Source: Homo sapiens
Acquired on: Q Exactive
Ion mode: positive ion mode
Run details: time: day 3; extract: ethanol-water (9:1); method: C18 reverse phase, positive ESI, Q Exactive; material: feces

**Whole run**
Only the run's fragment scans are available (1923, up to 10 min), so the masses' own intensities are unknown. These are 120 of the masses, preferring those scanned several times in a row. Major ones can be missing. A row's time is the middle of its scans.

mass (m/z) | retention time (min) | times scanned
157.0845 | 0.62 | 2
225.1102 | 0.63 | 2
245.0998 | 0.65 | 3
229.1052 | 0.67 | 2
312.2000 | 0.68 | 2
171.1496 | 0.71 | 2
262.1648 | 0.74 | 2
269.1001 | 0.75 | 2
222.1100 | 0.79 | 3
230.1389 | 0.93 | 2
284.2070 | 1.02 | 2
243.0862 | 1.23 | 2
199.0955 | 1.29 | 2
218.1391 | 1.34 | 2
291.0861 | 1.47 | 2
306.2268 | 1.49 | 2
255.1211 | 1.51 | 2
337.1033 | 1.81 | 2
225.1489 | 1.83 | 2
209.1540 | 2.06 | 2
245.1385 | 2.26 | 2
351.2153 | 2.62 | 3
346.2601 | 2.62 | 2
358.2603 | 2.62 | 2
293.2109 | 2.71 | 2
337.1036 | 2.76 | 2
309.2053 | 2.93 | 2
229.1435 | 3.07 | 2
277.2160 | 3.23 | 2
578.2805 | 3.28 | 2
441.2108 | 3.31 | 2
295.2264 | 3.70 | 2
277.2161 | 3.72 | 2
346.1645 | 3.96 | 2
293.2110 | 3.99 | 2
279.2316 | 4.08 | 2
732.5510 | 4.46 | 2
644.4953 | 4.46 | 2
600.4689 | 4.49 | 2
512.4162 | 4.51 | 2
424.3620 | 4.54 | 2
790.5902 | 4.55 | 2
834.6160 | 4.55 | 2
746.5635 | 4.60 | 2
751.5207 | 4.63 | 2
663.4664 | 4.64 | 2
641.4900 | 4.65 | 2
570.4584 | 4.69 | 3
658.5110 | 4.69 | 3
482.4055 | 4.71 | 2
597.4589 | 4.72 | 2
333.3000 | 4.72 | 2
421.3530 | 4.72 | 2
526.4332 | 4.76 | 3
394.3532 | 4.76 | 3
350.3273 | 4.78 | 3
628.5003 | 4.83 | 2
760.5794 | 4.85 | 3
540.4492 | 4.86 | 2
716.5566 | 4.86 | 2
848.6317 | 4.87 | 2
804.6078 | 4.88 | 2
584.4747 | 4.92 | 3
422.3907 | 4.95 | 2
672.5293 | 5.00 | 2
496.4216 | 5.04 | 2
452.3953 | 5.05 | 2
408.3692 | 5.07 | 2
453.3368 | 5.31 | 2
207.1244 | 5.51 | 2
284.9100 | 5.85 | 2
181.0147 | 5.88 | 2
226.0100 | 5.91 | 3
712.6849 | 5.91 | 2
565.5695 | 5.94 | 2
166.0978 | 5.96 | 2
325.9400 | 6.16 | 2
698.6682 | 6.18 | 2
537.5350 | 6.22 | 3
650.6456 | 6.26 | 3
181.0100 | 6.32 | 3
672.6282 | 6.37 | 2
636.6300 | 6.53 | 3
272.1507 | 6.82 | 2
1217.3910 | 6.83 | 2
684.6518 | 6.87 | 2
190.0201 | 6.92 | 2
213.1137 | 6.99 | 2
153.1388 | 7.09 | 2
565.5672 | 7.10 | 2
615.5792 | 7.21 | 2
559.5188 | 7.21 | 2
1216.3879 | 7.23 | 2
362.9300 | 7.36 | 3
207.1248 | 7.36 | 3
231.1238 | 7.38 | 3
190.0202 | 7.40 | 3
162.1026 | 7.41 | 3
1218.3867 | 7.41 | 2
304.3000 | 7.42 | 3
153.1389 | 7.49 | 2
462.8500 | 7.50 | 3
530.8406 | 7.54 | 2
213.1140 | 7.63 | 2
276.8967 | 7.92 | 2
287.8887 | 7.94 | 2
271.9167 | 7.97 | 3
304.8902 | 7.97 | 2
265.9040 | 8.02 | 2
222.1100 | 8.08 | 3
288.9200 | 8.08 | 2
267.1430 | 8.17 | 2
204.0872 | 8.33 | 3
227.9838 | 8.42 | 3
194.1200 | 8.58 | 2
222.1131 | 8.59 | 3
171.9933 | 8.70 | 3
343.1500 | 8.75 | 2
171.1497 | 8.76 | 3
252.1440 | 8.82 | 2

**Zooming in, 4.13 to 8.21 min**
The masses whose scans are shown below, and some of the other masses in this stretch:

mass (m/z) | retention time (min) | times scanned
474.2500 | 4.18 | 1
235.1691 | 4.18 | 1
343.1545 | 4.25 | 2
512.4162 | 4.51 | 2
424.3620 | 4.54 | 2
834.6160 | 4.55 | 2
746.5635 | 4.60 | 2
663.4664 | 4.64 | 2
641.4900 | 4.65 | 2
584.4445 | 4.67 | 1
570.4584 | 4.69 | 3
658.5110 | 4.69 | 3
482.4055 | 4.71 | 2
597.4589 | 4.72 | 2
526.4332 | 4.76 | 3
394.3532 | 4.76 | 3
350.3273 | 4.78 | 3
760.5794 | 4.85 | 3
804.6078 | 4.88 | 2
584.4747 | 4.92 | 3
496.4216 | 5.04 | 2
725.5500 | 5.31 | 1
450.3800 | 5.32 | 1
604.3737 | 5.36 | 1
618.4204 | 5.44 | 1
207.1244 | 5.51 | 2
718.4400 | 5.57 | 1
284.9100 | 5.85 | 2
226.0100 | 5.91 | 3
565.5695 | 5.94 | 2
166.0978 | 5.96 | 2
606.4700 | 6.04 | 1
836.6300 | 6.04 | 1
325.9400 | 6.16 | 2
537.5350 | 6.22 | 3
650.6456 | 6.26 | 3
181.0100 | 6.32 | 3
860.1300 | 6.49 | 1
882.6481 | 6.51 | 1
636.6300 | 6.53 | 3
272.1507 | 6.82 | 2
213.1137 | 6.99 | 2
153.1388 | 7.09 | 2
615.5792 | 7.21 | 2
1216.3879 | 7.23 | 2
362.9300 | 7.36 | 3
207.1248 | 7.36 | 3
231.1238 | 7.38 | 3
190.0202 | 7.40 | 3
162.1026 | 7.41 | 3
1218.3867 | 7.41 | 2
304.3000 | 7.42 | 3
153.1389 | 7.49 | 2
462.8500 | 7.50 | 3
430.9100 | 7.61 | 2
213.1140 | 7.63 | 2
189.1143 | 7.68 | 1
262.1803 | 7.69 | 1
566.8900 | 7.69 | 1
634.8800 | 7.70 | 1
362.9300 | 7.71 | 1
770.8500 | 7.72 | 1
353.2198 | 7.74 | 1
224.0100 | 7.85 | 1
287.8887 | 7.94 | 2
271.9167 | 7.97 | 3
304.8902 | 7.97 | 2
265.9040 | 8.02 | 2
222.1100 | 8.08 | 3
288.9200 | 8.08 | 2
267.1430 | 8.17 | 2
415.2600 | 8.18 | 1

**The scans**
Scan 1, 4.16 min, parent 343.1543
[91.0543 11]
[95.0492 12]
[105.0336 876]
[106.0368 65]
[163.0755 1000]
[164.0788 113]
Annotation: [M+H]+ of C20H22O5; best candidate, uncertain: Di(propylene glycol) dibenzoate, CC(COCC(C)OC(=O)c1ccccc1)OC(=O)c1ccccc1. Class: Benzene and substituted derivatives.
Chance of each structure for C20H22O5 [M+H]+: Di(propylene glycol) dibenzoate, CC(COCC(C)OC(=O)c1ccccc1)OC(=O)c1ccccc1 61%; 2-(2-benzoyloxypropoxy)propyl benzoate, CC(COC(=O)c1ccccc1)OCC(C)OC(=O)c1ccccc1 11%; 3-(3-benzoyloxypropoxy)propyl benzoate, O=C(OCCCOCCCOC(=O)c1ccccc1)c1ccccc1 10%; 2-(1-benzoyloxypropan-2-yloxy)propyl benzoate, CC(COC(=O)c1ccccc1)OC(C)COC(=O)c1ccccc1 9%; not listed 9%
Fragment ions: m/z 163.0755 C10H11O2+; m/z 105.0336 C7H5O+

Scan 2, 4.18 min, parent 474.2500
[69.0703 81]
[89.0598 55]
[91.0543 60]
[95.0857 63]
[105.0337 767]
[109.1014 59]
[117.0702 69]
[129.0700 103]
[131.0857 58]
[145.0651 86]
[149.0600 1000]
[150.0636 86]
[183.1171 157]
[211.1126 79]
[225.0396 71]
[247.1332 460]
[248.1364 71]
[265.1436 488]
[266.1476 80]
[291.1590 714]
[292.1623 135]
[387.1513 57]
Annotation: Ion formula probably C26H36NO7+.
Fragment ions: m/z 291.1590 C17H23O4+; m/z 265.1436 C15H21O4+; m/z 247.1332 C15H19O3+; m/z 225.0396 C10H9O6+; m/z 211.1126 C15H15O+; m/z 183.1171 C14H15+; m/z 149.0600 C9H9O2+; m/z 145.0651 C10H9O+; m/z 131.0857 C10H11+; m/z 129.0700 C10H9+; m/z 117.0702 C9H9+; m/z 109.1014 C8H13+; m/z 105.0337 C7H5O+; m/z 95.0857 C7H11+; m/z 91.0543 C7H7+; m/z 69.0703 C5H9+

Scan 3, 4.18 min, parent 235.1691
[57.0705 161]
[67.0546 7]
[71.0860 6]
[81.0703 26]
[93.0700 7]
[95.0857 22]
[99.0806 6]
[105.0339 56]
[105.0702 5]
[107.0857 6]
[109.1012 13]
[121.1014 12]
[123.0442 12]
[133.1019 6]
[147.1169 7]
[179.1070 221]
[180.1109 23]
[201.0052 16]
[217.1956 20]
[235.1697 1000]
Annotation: [M+H]+ of C15H22O2, probably 3,5-Ditert-butyl-4-hydroxybenzaldehyde, CC(C)(C)c1cc(C=O)cc(C(C)(C)C)c1O.
Chance of each structure for C15H22O2 [M+H]+: 3,5-Ditert-butyl-4-hydroxybenzaldehyde, CC(C)(C)c1cc(C=O)cc(C(C)(C)C)c1O 84%; 3,5-Di-tert-butylsalicylaldehyde, CC(C)(C)c1cc(C=O)c(O)c(C(C)(C)C)c1 6%; not listed 10%
Fragment ions: m/z 235.1697 C15H23O2+ (precursor); m/z 179.1070 C11H15O2+ (loss of C4H8); m/z 123.0442 C7H7O2+; m/z 121.1014 C9H13+; m/z 109.1012 C8H13+; m/z 105.0339 C7H5O+ benzoyl; m/z 95.0857 C7H11+; m/z 81.0703 C6H9+; m/z 57.0705 C4H9+

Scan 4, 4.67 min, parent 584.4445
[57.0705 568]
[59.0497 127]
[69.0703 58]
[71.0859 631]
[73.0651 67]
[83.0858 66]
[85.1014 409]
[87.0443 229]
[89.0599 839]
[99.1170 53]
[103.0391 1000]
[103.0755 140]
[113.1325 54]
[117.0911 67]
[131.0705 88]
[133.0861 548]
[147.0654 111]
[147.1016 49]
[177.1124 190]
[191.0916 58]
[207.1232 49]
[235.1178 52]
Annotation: Low-mass fragments fit 113.1325 C8H17+, 103.0391 C4H7O3+, 99.1170 C7H15+, 89.0599 C4H9O2+, 87.0443 C4H7O2+, 85.1014 C6H13+, 83.0858 C6H11+, 71.0859 C5H11+, 69.0703 C5H9+, 59.0497 C3H7O+, 57.0705 C4H9+. Possible markers: 89.0599 (polyethylene glycol unit).

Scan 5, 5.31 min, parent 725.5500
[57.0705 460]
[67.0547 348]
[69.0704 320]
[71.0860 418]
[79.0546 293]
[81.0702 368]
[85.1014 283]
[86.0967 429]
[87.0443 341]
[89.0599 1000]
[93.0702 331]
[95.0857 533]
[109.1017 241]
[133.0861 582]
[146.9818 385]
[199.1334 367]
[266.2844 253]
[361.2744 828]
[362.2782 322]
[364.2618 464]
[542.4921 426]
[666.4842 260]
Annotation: Low-mass fragments fit 109.1017 C8H13+, 95.0857 C7H11+, 93.0702 C7H9+, 89.0599 C4H9O2+, 87.0443 C4H7O2+, 86.0967 C5H12N+, 85.1014 C6H13+, 81.0702 C6H9+, 79.0546 C6H7+, 71.0860 C5H11+, 69.0704 C5H9+, 67.0547 C5H7+, 57.0705 C4H9+. Possible markers: 89.0599 (polyethylene glycol unit), 86.0967 (leucine or isoleucine immonium).

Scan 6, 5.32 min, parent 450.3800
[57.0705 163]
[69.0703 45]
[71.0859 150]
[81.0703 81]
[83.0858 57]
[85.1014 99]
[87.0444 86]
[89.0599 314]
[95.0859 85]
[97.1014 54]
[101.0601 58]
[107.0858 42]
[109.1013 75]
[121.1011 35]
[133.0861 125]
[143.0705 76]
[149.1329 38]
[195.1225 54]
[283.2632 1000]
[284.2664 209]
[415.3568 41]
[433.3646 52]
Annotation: Ion formula C24H52NO6+; adduct and structure open. Some main peaks are unassigned, so the spectrum may be mixed.

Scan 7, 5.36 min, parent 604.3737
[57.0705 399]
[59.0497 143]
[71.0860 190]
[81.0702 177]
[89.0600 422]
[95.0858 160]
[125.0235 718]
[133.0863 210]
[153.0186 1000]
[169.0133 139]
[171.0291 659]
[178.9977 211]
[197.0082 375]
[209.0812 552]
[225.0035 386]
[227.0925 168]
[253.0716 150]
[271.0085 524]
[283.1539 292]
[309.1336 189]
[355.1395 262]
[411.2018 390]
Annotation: Low-mass fragments fit 95.0858 C7H11+, 89.0600 C4H9O2+, 81.0702 C6H9+, 71.0860 C5H11+, 59.0497 C3H7O+, 57.0705 C4H9+. Possible markers: 89.0600 (polyethylene glycol unit).

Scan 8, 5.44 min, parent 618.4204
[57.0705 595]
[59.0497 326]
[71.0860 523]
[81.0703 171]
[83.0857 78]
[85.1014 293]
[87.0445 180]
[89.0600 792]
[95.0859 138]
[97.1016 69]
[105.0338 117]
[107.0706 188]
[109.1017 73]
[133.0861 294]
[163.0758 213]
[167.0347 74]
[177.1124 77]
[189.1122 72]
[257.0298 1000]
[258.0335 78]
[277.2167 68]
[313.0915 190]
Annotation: Low-mass fragments fit 109.1017 C8H13+, 107.0706 C4H11O3+, 97.1016 C7H13+, 95.0859 C7H11+, 89.0600 C4H9O2+, 87.0445 C4H7O2+, 85.1014 C6H13+, 83.0857 C6H11+, 81.0703 C6H9+, 71.0860 C5H11+, 59.0497 C3H7O+, 57.0705 C4H9+. Possible markers: 89.0600 (polyethylene glycol unit).

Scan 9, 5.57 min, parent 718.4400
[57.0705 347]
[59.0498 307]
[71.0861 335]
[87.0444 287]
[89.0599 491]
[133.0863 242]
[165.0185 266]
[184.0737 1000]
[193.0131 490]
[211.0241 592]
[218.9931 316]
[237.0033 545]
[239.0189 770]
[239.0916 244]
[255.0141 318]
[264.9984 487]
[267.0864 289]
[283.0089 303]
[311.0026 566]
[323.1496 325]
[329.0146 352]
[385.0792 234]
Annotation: Low-mass fragments fit 89.0599 C4H9O2+, 87.0444 C4H7O2+, 71.0861 C5H11+, 59.0498 C3H7O+, 57.0705 C4H9+. Possible markers: 89.0599 (polyethylene glycol unit).

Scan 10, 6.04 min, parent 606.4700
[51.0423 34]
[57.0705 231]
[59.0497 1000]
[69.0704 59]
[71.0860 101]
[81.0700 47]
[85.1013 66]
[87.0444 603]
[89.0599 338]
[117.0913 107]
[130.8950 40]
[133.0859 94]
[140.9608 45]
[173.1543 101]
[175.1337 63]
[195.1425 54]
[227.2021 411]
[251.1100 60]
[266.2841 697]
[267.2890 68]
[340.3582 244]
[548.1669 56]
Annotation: Low-mass fragments fit 89.0599 C4H9O2+, 87.0444 C4H7O2+, 85.1013 C6H13+, 71.0860 C5H11+, 69.0704 C5H9+, 59.0497 C3H7O+, 57.0705 C4H9+. Possible markers: 89.0599 (polyethylene glycol unit). Ranked ion formulas (unconfirmed): C36H64NO6+ 0.12.

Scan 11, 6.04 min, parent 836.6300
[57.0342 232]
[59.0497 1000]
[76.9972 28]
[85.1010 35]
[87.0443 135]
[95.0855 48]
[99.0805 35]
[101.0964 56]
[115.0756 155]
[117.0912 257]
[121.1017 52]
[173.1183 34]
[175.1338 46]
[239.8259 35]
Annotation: Low-mass fragments fit 121.1017 C9H13+, 87.0443 C4H7O2+, 59.0497 C3H7O+, 57.0342 C3H5O+.

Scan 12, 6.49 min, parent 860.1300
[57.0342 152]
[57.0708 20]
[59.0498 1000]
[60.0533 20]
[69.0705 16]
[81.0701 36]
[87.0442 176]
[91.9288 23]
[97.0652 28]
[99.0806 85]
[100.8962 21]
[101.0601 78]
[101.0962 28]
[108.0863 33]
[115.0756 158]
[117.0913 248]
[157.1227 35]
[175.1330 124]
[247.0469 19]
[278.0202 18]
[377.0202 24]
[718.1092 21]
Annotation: Low-mass fragments fit 87.0442 C4H7O2+, 59.0498 C3H7O+, 57.0342 C3H5O+.

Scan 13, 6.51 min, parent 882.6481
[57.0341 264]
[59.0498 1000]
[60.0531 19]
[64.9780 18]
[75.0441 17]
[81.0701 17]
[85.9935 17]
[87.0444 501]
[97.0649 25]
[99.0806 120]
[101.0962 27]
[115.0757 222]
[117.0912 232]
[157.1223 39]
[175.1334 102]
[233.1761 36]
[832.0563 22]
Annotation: Low-mass fragments fit 87.0444 C4H7O2+, 59.0498 C3H7O+, 57.0341 C3H5O+.

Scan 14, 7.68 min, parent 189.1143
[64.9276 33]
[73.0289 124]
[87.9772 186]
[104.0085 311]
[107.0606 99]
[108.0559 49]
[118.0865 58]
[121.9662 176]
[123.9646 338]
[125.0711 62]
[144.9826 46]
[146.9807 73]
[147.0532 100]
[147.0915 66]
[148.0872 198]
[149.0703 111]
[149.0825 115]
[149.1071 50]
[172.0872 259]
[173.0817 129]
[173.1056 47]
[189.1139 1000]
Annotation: Ion formula C10H13N4+; adduct and structure open. This scan alone may not settle the call.

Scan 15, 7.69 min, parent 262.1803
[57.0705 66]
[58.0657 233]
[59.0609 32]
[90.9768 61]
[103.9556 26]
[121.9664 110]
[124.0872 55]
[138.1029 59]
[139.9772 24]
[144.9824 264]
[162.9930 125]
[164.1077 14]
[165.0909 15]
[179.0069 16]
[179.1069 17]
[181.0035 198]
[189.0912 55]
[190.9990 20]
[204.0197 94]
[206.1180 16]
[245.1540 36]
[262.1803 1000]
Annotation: Ion formula C16H24NO2+; adduct and structure open. This scan alone may not settle the call.

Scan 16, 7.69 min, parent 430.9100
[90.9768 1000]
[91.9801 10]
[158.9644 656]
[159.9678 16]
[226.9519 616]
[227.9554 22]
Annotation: Reads as salt cluster ion.

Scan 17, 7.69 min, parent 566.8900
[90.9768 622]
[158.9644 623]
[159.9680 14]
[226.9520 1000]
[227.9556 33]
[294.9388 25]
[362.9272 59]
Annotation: Reads as salt cluster ion.

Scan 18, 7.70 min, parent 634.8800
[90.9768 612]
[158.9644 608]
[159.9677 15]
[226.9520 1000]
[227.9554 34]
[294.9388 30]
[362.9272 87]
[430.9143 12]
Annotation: Reads as salt cluster ion.

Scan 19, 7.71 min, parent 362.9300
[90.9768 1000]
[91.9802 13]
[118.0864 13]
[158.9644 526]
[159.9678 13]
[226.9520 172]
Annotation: Reads as salt cluster ion.

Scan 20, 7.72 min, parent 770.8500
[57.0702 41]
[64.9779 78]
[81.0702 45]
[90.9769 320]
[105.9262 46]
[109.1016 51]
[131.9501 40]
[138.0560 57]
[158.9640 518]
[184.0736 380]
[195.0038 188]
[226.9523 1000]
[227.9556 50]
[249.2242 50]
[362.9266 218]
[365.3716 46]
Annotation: Low-mass fragments fit 138.0560 C7H8NO2+, 109.1016 C8H13+.

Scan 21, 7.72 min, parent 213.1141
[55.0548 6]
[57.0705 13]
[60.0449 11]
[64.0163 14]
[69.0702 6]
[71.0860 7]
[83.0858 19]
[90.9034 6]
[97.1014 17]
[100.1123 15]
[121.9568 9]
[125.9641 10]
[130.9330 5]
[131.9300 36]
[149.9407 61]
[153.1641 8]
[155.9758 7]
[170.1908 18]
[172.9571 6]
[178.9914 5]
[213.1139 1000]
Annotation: Reads as inorganic or metal-containing ion. This scan alone may not settle the call.

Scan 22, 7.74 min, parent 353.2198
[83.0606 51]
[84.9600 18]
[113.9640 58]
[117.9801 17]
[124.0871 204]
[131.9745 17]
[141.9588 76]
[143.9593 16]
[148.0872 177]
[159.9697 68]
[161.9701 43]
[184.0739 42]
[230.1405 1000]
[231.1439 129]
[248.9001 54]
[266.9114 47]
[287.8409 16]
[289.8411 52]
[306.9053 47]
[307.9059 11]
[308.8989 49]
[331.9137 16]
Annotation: Probably not a sample metabolite as such: magnesium adduct ion, MgC13H35N3O4S+.

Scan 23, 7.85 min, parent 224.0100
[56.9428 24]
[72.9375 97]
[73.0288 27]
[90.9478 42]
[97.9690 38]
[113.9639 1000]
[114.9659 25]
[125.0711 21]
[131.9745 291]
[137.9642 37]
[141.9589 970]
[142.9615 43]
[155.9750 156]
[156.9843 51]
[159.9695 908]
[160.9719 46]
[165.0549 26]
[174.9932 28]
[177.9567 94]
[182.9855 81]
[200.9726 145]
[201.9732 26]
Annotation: Reads as inorganic or metal-containing ion.

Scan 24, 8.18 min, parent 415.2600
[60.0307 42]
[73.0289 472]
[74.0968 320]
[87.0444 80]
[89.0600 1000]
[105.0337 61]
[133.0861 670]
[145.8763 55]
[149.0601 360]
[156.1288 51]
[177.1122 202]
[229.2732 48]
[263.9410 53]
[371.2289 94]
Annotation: Low-mass fragments fit 89.0600 C4H9O2+, 87.0444 C4H7O2+, 74.0968 C4H12N+, 73.0289 C3H5O2+. Possible markers: 89.0600 (polyethylene glycol unit).

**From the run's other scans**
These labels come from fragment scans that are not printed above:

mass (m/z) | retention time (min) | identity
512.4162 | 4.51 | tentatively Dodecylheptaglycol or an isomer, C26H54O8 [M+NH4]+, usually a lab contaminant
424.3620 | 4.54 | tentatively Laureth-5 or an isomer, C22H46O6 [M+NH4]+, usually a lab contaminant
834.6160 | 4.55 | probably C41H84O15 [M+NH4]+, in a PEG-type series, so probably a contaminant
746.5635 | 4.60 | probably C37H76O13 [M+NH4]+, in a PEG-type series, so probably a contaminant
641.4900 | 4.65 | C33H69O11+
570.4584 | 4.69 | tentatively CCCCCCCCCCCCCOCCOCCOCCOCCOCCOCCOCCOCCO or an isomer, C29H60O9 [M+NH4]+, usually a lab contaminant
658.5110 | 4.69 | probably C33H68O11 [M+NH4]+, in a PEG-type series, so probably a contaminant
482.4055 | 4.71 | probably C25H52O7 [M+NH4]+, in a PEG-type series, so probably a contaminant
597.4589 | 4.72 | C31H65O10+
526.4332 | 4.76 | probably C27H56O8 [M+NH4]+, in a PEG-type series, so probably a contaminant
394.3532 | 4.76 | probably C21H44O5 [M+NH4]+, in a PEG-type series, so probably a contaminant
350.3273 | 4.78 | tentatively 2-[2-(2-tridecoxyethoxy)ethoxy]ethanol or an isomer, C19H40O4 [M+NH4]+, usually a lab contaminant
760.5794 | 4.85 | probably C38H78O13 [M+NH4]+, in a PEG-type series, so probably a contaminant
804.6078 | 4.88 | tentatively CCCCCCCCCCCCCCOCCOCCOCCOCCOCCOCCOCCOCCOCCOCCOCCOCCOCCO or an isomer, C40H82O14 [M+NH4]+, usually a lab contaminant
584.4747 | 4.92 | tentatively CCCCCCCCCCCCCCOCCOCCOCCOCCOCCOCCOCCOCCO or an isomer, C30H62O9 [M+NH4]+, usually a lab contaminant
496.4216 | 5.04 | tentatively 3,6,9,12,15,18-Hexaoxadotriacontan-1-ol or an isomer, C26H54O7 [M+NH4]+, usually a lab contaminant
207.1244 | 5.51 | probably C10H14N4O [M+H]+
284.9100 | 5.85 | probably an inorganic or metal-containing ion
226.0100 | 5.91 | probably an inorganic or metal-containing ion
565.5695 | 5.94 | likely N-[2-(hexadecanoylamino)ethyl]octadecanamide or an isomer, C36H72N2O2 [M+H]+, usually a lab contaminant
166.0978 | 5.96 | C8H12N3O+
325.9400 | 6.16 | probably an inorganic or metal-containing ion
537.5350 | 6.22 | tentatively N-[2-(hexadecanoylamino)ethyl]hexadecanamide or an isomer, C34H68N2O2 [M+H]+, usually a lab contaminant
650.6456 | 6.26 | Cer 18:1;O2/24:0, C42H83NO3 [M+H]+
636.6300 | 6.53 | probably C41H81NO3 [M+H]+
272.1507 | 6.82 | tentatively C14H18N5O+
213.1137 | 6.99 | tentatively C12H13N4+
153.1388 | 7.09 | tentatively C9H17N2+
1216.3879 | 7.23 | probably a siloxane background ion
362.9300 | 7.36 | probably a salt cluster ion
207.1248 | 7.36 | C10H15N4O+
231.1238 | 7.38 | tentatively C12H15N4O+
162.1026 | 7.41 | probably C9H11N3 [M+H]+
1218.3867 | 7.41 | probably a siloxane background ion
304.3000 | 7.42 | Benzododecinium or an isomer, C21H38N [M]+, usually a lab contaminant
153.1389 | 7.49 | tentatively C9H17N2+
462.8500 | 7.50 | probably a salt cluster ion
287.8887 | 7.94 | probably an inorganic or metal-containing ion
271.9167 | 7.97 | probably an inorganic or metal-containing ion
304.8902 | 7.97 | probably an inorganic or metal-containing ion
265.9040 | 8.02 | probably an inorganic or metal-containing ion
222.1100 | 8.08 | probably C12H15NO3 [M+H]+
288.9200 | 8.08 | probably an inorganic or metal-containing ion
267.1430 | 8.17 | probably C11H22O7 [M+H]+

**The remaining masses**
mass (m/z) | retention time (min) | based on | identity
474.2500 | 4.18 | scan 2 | tentatively C26H36NO7+
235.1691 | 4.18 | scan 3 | likely 3,5-Ditert-butyl-4-hydroxybenzaldehyde, C15H22O2 [M+H]+, usually a lab contaminant
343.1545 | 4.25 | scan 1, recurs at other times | tentatively Di(propylene glycol) dibenzoate, C20H22O5 [M+H]+, usually a lab contaminant (perhaps background, or a peak's tail)
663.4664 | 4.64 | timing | probably [M+Na]+ of the molecule that gives 658.5110 (C33H68O11), in a PEG-type series, so probably a contaminant
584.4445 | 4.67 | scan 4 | unlabelled
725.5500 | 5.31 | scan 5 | unlabelled
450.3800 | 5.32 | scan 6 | probably C24H52NO6+ (the spectrum may be mixed)
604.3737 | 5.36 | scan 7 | unlabelled
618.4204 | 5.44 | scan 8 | unlabelled
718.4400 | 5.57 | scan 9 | unlabelled
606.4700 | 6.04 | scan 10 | unlabelled
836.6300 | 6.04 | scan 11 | unlabelled
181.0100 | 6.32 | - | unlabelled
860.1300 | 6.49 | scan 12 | unlabelled
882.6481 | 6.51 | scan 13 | unlabelled
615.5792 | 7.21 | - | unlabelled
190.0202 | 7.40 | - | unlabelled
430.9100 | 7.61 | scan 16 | probably a salt cluster ion
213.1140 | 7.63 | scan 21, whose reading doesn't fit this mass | unlabelled
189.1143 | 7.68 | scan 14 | probably C10H13N4+
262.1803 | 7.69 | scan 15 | probably C16H24NO2+
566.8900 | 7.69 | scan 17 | probably a salt cluster ion
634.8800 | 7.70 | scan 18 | probably a salt cluster ion
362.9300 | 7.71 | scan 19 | probably a salt cluster ion
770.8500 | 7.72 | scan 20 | unlabelled
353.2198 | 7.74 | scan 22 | probably a magnesium adduct ion
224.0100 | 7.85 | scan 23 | probably an inorganic or metal-containing ion
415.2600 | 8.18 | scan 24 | unlabelled

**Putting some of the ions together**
- At 4.69 min, 2 masses probably come from one molecule, C33H68O11, in a PEG-type series, so probably a contaminant: 658.5110 [M+NH4]+ and 663.4664 [M+Na]+.